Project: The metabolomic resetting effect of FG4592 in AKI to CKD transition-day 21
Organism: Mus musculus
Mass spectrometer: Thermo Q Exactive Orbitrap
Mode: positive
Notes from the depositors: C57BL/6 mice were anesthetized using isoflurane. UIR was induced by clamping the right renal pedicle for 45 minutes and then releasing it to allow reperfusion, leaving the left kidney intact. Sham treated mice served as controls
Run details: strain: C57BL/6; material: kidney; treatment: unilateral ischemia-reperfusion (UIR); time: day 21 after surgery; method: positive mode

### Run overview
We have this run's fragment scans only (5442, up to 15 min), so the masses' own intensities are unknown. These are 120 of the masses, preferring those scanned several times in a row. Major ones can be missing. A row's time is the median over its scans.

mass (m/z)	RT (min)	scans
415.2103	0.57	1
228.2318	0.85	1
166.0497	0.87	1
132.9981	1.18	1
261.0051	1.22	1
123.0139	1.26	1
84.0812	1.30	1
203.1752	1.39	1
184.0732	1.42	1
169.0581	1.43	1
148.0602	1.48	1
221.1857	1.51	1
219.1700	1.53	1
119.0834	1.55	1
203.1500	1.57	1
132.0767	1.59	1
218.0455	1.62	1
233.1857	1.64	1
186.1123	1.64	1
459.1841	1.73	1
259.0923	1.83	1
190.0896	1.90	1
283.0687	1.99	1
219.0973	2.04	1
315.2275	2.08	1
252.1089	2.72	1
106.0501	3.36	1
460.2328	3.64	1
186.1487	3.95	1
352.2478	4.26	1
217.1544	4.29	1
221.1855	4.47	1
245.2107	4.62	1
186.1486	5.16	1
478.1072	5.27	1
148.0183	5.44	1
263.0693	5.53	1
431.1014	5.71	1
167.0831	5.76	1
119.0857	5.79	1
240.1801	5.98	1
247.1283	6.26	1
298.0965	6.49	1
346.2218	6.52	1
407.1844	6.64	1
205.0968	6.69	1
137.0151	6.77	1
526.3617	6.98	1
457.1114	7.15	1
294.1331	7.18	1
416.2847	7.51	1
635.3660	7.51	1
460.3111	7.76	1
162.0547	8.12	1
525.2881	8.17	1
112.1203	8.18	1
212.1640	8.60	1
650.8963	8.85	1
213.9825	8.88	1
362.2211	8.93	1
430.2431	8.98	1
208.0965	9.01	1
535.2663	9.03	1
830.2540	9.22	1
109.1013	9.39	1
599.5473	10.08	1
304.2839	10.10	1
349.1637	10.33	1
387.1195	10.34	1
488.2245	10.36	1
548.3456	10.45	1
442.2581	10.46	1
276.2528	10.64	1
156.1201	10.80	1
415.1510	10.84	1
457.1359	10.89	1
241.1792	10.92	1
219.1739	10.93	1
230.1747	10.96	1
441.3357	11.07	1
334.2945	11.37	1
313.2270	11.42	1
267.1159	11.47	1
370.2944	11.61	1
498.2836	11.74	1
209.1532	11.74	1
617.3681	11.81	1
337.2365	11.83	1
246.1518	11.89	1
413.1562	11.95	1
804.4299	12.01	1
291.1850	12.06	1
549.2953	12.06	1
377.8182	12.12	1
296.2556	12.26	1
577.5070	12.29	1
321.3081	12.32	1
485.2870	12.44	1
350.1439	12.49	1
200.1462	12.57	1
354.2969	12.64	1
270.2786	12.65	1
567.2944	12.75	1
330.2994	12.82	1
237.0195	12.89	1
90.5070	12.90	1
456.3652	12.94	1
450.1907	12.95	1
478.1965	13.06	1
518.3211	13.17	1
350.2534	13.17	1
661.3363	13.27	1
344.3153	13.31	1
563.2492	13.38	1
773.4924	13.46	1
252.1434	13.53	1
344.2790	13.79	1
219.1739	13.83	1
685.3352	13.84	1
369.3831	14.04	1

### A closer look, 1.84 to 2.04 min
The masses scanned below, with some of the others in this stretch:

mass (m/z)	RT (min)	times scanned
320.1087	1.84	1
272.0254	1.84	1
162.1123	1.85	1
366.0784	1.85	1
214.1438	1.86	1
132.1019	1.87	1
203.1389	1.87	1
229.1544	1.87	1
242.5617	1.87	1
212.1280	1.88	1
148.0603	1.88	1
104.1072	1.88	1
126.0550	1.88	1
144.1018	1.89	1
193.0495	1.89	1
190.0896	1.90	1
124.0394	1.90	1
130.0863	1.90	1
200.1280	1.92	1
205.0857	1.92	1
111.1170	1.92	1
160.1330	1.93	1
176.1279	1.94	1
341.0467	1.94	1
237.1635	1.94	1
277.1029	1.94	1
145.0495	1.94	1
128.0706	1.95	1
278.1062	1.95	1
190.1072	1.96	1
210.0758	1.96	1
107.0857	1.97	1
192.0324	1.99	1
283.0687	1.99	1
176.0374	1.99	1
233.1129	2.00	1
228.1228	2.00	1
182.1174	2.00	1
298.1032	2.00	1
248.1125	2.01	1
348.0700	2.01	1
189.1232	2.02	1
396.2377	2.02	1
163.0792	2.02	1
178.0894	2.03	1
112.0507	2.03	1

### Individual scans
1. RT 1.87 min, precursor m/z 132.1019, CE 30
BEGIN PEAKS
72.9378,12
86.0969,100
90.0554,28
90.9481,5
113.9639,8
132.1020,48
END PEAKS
Likely formula C6H13NO2 ([M+H]+, ion C6H14NO2+).
Chance of each structure for C6H13NO2 [M+H]+: Leucine, CC(C)CC(N)C(=O)O (27%); Isoleucine, CCC(C)C(N)C(=O)O (6%); other (67%)
Annotated peaks: 86.0969 C5H12N+ (loss of CH2O2); 90.0554 C3H8NO2+ (loss of C3H6); 132.1020 C6H14NO2+ (precursor)

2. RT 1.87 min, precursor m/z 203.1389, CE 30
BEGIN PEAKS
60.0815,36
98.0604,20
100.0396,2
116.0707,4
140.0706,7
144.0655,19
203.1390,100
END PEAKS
Ion formula C9H19N2O3+; adduct and structure open. Class: Carboxylic acids and derivatives.
Annotated peaks: 60.0815 C3H10N+ (loss of C6H9NO3); 98.0604 C5H8NO+ (loss of C4H11NO2); 100.0396 C4H6NO2+ (loss of C5H13NO); 116.0707 C5H10NO2+ (loss of C4H9NO); 140.0706 C7H10NO2+; 144.0655 C6H10NO3+ (loss of C3H9N); 203.1390 C9H19N2O3+ (precursor)

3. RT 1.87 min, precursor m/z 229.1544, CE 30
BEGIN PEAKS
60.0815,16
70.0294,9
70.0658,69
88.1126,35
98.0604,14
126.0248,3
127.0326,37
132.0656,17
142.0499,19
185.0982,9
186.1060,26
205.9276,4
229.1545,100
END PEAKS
Ion formula probably C11H21N2O3+. A better scan would help confirm this.
Annotated peaks: 60.0815 C3H10N+ (loss of C8H11NO3); 70.0294 C3H4NO+ (loss of C8H17NO2); 70.0658 C4H8N+ (loss of C7H13NO3); 88.1126 C5H14N+ (loss of C6H7NO3); 98.0604 C5H8NO+ (loss of C6H13NO2); 132.0656 C5H10NO3+ (loss of C6H11N); 142.0499 C6H8NO3+ (loss of C5H13N); 229.1545 C11H21N2O3+ (precursor)

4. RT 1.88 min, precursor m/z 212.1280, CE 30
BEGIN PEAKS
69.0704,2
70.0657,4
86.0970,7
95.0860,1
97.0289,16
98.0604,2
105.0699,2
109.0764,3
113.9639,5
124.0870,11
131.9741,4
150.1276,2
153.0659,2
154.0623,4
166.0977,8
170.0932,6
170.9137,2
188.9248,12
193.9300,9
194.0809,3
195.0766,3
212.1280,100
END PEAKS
Ion formula probably C11H18NO3+. This ion alone may not settle the call. The spectrum may be mixed.

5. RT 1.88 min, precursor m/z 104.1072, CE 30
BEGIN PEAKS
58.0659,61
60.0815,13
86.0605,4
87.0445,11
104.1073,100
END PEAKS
Ion formula C5H14NO+; adduct and structure open. Class: Organonitrogen compounds.
Annotated peaks: 58.0659 C3H8N+ (loss of C2H6O); 60.0815 C3H10N+ (loss of C2H4O); 104.1073 C5H14NO+ (precursor)

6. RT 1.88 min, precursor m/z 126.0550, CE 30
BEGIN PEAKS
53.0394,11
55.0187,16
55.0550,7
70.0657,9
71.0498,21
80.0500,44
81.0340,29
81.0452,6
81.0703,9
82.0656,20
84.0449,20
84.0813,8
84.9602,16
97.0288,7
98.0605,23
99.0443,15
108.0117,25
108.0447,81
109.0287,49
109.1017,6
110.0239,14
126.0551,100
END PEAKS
Ion formula C6H8NO2+; adduct and structure open.
Annotated peaks: 53.0394 C4H5+ (loss of C2H3NO2); 55.0187 C3H3O+ (loss of C3H5NO); 55.0550 C4H7+ (loss of C2HNO2); 70.0657 C4H8N+ (loss of C2O2); 71.0498 C4H7O+ (loss of C2HNO); 80.0500 C5H6N+ (loss of CH2O2); 81.0340 C5H5O+ (loss of CH3NO); 82.0656 C5H8N+ (loss of CO2); 84.0449 C4H6NO+ (loss of C2H2O); 97.0288 C5H5O2+ (loss of CH3N); 98.0605 C5H8NO+ (loss of CO); 99.0443 C5H7O2+ (loss of HCN); 108.0447 C6H6NO+ (loss of H2O); 109.0287 C6H5O2+ (loss of NH3); 110.0239 C5H4NO2+ (loss of CH4); 126.0551 C6H8NO2+ (precursor)

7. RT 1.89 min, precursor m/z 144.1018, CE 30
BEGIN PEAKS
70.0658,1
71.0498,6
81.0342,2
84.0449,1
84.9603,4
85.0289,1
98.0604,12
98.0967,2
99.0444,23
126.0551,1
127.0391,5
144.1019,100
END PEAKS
Ion formula C7H14NO2+; adduct and structure open.
Annotated peaks: 70.0658 C4H8N+ (loss of C3H6O2); 71.0498 C4H7O+ (loss of C3H7NO); 81.0342 C5H5O+; 84.0449 C4H6NO+ (loss of C3H8O); 85.0289 C4H5O2+ (loss of C3H9N); 98.0604 C5H8NO+ (loss of C2H6O); 98.0967 C6H12N+ (loss of CH2O2); 99.0444 C5H7O2+ (loss of C2H7N); 144.1019 C7H14NO2+ (precursor)

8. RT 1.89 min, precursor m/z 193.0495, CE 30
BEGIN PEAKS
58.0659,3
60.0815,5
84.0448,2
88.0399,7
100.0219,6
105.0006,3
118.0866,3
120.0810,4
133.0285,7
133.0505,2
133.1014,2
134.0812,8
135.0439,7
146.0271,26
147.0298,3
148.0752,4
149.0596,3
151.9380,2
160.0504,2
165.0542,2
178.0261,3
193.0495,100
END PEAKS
Mass differences fit CO2 to 149.0596, C2H4O2 to 133.0285. Low-mass fragments fit 160.0504 C8H6N3O+, 118.0866 C5H12NO2+, 88.0399 C3H6NO2+, 84.0448 C4H6NO+. No formula scored well. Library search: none.

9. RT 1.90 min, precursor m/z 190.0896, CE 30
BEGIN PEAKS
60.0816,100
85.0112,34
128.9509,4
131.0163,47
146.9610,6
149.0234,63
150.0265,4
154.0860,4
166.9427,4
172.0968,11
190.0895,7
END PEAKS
Mass differences fit C3H9N to 131.0163. No formula scored well. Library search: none. The spectrum may be mixed.

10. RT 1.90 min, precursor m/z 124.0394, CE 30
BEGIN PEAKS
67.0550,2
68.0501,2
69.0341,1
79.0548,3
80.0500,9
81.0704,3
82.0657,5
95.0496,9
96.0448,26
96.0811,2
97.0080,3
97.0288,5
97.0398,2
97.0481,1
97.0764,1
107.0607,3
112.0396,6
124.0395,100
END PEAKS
Ion formula C6H6NO2+; adduct and structure open.
Annotated peaks: 68.0501 C4H6N+ (loss of C2O2); 69.0341 C4H5O+ (loss of C2HNO); 80.0500 C5H6N+ (loss of CO2); 96.0448 C5H6NO+ (loss of CO); 97.0288 C5H5O2+ (loss of HCN); 124.0395 C6H6NO2+ (precursor)

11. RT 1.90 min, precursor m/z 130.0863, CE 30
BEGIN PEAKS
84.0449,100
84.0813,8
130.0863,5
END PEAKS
Ion formula C6H12NO2+; adduct and structure open.
Annotated peaks: 84.0449 C4H6NO+ (loss of C2H6O); 84.0813 C5H10N+ (loss of CH2O2); 130.0863 C6H12NO2+ (precursor)

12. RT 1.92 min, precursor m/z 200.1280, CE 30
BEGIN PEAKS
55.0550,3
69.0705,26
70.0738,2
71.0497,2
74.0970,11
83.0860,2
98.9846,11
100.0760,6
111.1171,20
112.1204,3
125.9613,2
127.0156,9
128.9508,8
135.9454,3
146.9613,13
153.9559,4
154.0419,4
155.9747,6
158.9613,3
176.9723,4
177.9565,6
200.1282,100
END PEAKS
Ion formula probably C10H18NO3+.

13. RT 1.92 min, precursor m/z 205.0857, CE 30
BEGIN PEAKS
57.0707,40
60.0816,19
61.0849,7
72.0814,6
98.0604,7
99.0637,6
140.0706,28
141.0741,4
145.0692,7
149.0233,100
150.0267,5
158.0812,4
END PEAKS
Ion formula C12H13O3+; adduct and structure open.
Chance of each structure for C12H14O4 [M+H-H2O]+: Diethyl phthalate, CCOC(=O)c1ccccc1C(=O)OCC (11%); Monobutyl phthalate, CCCCOC(=O)c1ccccc1C(=O)O (11%); other (78%)
Annotated peaks: 57.0707 C4H9+ (loss of C8H4O3); 149.0233 C8H5O3+ (loss of C4H8)

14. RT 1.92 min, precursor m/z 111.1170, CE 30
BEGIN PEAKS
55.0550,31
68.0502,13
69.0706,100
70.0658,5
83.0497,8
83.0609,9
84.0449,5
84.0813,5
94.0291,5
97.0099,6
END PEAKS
Ion formula C8H15+; adduct and structure open.
Annotated peaks: 55.0550 C4H7+ (loss of C4H8); 69.0706 C5H9+ (loss of C3H6)

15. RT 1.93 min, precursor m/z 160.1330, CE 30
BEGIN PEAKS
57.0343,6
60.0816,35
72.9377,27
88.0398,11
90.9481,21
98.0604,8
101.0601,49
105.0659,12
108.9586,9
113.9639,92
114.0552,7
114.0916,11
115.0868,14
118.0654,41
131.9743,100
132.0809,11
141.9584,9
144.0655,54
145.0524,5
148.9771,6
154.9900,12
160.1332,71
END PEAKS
Ion formula probably C8H18NO2+. Much of the strong signal is not assigned to this ion. The spectrum may be mixed.

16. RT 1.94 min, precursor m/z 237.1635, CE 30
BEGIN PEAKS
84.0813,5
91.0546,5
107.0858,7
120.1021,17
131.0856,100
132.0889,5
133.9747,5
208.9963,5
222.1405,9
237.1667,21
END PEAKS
Ion formula C18H21+; adduct and structure open.
Annotated peaks: 91.0546 C7H7+ (loss of C11H14); 107.0858 C8H11+ (loss of C10H10); 131.0856 C10H11+ (loss of C8H10); 237.1667 C18H21+ (precursor)

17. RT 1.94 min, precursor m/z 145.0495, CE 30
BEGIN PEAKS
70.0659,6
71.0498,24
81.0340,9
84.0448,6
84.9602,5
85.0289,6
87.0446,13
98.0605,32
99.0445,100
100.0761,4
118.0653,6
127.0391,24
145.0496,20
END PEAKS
Ion formula C6H9O4+; adduct and structure open.
Annotated peaks: 71.0498 C4H7O+ (loss of C2H2O3); 81.0340 C5H5O+ (loss of CH2O2 + H2O); 85.0289 C4H5O2+ (loss of C2H4O2); 87.0446 C4H7O2+ (loss of C2H2O2); 99.0445 C5H7O2+ (loss of CH2O2); 127.0391 C6H7O3+ (loss of H2O); 145.0496 C6H9O4+ (precursor)

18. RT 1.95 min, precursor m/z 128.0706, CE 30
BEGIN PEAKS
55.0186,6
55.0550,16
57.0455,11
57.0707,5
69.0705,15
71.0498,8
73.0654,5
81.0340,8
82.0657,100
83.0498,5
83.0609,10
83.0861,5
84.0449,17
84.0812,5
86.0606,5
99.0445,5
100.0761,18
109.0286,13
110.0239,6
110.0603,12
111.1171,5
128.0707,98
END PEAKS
Ion formula C6H10NO2+; adduct and structure open.
Annotated peaks: 55.0186 C3H3O+ (loss of C3H7NO); 55.0550 C4H7+ (loss of C2H3NO2); 57.0707 C4H9+ (loss of C2HNO2); 69.0705 C5H9+ (loss of CHNO2); 71.0498 C4H7O+ (loss of C2H3NO); 73.0654 C4H9O+ (loss of C2HNO); 81.0340 C5H5O+ (loss of CH5NO); 82.0657 C5H8N+ (loss of CH2O2); 83.0498 C5H7O+ (loss of CH3NO); 84.0449 C4H6NO+ (loss of C2H4O); 84.0812 C5H10N+ (loss of CO2); 86.0606 C4H8NO+ (loss of C2H2O); 99.0445 C5H7O2+ (loss of CH3N); 100.0761 C5H10NO+ (loss of CO); 110.0603 C6H8NO+ (loss of H2O); 128.0707 C6H10NO2+ (precursor)

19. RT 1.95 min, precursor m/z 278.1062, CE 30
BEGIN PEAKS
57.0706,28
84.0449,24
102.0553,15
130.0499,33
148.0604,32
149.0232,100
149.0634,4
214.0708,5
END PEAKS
Likely .gamma.-Glutamyl-L-glutamic Acid, NC(CCC(=O)NC(CCC(=O)O)C(=O)O)C(=O)O (C10H16N2O7, [M+H]+). What was isolated is the M+1 isotope of that ion.

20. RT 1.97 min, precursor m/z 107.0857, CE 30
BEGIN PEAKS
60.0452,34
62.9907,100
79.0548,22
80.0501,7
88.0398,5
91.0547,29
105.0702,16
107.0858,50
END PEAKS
Ion formula C8H11+; adduct and structure open. The spectrum may be mixed.

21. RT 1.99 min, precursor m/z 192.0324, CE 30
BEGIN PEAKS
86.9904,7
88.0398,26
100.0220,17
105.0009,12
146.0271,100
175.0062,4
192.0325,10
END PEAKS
[M+H]+ of C6H9NO4S; best candidate, uncertain: 2-methyl-1,3-thiazolidine-2,4-dicarboxylic acid, CC1(C(=O)O)NC(C(=O)O)CS1.
Chance of each structure for C6H9NO4S [M+H]+: 2-methyl-1,3-thiazolidine-2,4-dicarboxylic acid, CC1(C(=O)O)NC(C(=O)O)CS1 (50%); 2-(carboxymethyl)-1,3-thiazolidine-4-carboxylic acid, O=C(O)CC1NC(C(=O)O)CS1 (8%); 2-methyl-1,3-thiazolidine-2,5-dicarboxylic acid, CC1(C(=O)O)NCC(C(=O)O)S1 (5%); thiomorpholine-3,5-dicarboxylic acid, O=C(O)C1CSCC(C(=O)O)N1 (4%); other (33%)
Annotated peaks: 86.9904 C3H3OS+ (loss of C3H7NO3); 88.0398 C3H6NO2+ (loss of C3H4O2S); 100.0220 C4H6NS+ (loss of C2H4O4); 105.0009 C3H5O2S+ (loss of C3H5NO2); 146.0271 C5H8NO2S+ (loss of CH2O2); 175.0062 C6H7O4S+ (loss of NH3); 192.0325 C6H10NO4S+ (precursor)

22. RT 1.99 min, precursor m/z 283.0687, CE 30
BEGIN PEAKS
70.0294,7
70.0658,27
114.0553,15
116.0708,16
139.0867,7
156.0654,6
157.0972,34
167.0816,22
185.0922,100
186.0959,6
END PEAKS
Likely NC(COP(=O)(O)O)C(=O)N1CCCC1C(=O)O or a close isomer (C8H15N2O7P, [M+H]+). Class: Carboxylic acids and derivatives.
Annotated peaks: 70.0294 C3H4NO+; 70.0658 C4H8N+; 114.0553 C5H8NO2+ (loss of C3H8NO5P); 116.0708 C5H10NO2+ (loss of C3H6NO5P); 139.0867 C7H11N2O+ (loss of CH5O6P); 156.0654 C7H10NO3+ (loss of CH6NO4P); 157.0972 C7H13N2O2+ (loss of CH3O5P); 185.0922 C8H13N2O3+ (loss of H3PO4)

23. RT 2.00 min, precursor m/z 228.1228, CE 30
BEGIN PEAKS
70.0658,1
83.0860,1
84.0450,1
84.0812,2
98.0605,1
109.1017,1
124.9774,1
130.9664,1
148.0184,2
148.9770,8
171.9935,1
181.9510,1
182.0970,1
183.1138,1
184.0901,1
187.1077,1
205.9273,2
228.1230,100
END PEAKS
Ion formula probably C11H18NO4+. A better scan would help confirm this.

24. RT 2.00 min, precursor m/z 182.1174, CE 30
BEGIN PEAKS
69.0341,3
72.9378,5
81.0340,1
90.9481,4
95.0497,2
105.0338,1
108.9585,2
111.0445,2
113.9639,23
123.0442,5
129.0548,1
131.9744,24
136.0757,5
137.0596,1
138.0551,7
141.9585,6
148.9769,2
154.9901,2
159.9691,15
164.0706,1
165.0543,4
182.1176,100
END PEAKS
Ion formula probably C10H16NO2+.

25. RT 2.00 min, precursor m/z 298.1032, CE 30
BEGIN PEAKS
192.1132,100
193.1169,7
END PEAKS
Formula candidates: C12H16N3O6+, score 0.87. Top candidate: [M+H]+ of C12H15N3O6. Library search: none.

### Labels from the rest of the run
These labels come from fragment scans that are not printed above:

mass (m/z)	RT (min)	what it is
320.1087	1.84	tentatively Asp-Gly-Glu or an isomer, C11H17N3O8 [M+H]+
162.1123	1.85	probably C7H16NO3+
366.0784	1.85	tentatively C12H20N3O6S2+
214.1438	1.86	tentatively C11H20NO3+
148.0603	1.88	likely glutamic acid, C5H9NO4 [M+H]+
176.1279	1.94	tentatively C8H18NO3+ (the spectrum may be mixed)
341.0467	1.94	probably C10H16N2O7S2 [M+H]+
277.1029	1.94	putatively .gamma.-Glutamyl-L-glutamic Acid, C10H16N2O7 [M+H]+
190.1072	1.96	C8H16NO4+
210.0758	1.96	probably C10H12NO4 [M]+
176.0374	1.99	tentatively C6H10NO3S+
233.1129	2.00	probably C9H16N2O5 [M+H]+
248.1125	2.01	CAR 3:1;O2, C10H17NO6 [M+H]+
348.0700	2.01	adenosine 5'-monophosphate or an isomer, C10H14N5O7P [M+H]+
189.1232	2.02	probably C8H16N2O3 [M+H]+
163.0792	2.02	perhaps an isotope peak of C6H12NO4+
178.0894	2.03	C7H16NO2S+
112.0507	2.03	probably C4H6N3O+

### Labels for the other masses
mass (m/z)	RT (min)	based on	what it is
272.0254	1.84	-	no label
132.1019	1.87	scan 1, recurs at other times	probably C6H13NO2 [M+H]+ (perhaps background, or a peak's tail)
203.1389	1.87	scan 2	C9H19N2O3+
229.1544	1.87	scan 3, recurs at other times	tentatively C11H21N2O3+ (perhaps background, or a peak's tail)
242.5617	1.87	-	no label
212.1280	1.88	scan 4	tentatively C11H18NO3+ (the spectrum may be mixed)
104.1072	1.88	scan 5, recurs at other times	C5H14NO+ (perhaps background, or a peak's tail)
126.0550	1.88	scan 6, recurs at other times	C6H8NO2+ (perhaps background, or a peak's tail)
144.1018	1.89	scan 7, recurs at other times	C7H14NO2+ (perhaps background, or a peak's tail)
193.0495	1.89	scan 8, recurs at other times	no label (perhaps background, or a peak's tail)
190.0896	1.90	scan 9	no label
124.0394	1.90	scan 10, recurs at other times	C6H6NO2+ (perhaps background, or a peak's tail)
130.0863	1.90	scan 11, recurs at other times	C6H12NO2+ (perhaps background, or a peak's tail)
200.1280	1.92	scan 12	tentatively C10H18NO3+
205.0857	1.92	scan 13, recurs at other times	C12H13O3+ (perhaps background, or a peak's tail)
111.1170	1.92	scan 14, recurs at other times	C8H15+ (perhaps background, or a peak's tail)
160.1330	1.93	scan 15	tentatively C8H18NO2+ (the spectrum may be mixed)
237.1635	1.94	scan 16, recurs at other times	C18H21+ (perhaps background, or a peak's tail)
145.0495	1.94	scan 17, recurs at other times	C6H9O4+ (perhaps background, or a peak's tail)
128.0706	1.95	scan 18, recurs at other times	C6H10NO2+ (perhaps background, or a peak's tail)
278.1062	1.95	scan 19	perhaps an isotope peak of C10H17N2O7+
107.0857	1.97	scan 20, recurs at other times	probably C8H11+ (the spectrum may be mixed) (perhaps background, or a peak's tail)
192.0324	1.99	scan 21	tentatively 2-methyl-1,3-thiazolidine-2,4-dicarboxylic acid, C6H9NO4S [M+H]+
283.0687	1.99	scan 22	likely NC(COP(=O)(O)O)C(=O)N1CCCC1C(=O)O or an isomer, C8H15N2O7P [M+H]+
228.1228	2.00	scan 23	tentatively C11H18NO4+
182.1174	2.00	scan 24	tentatively C10H16NO2+
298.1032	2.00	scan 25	no label
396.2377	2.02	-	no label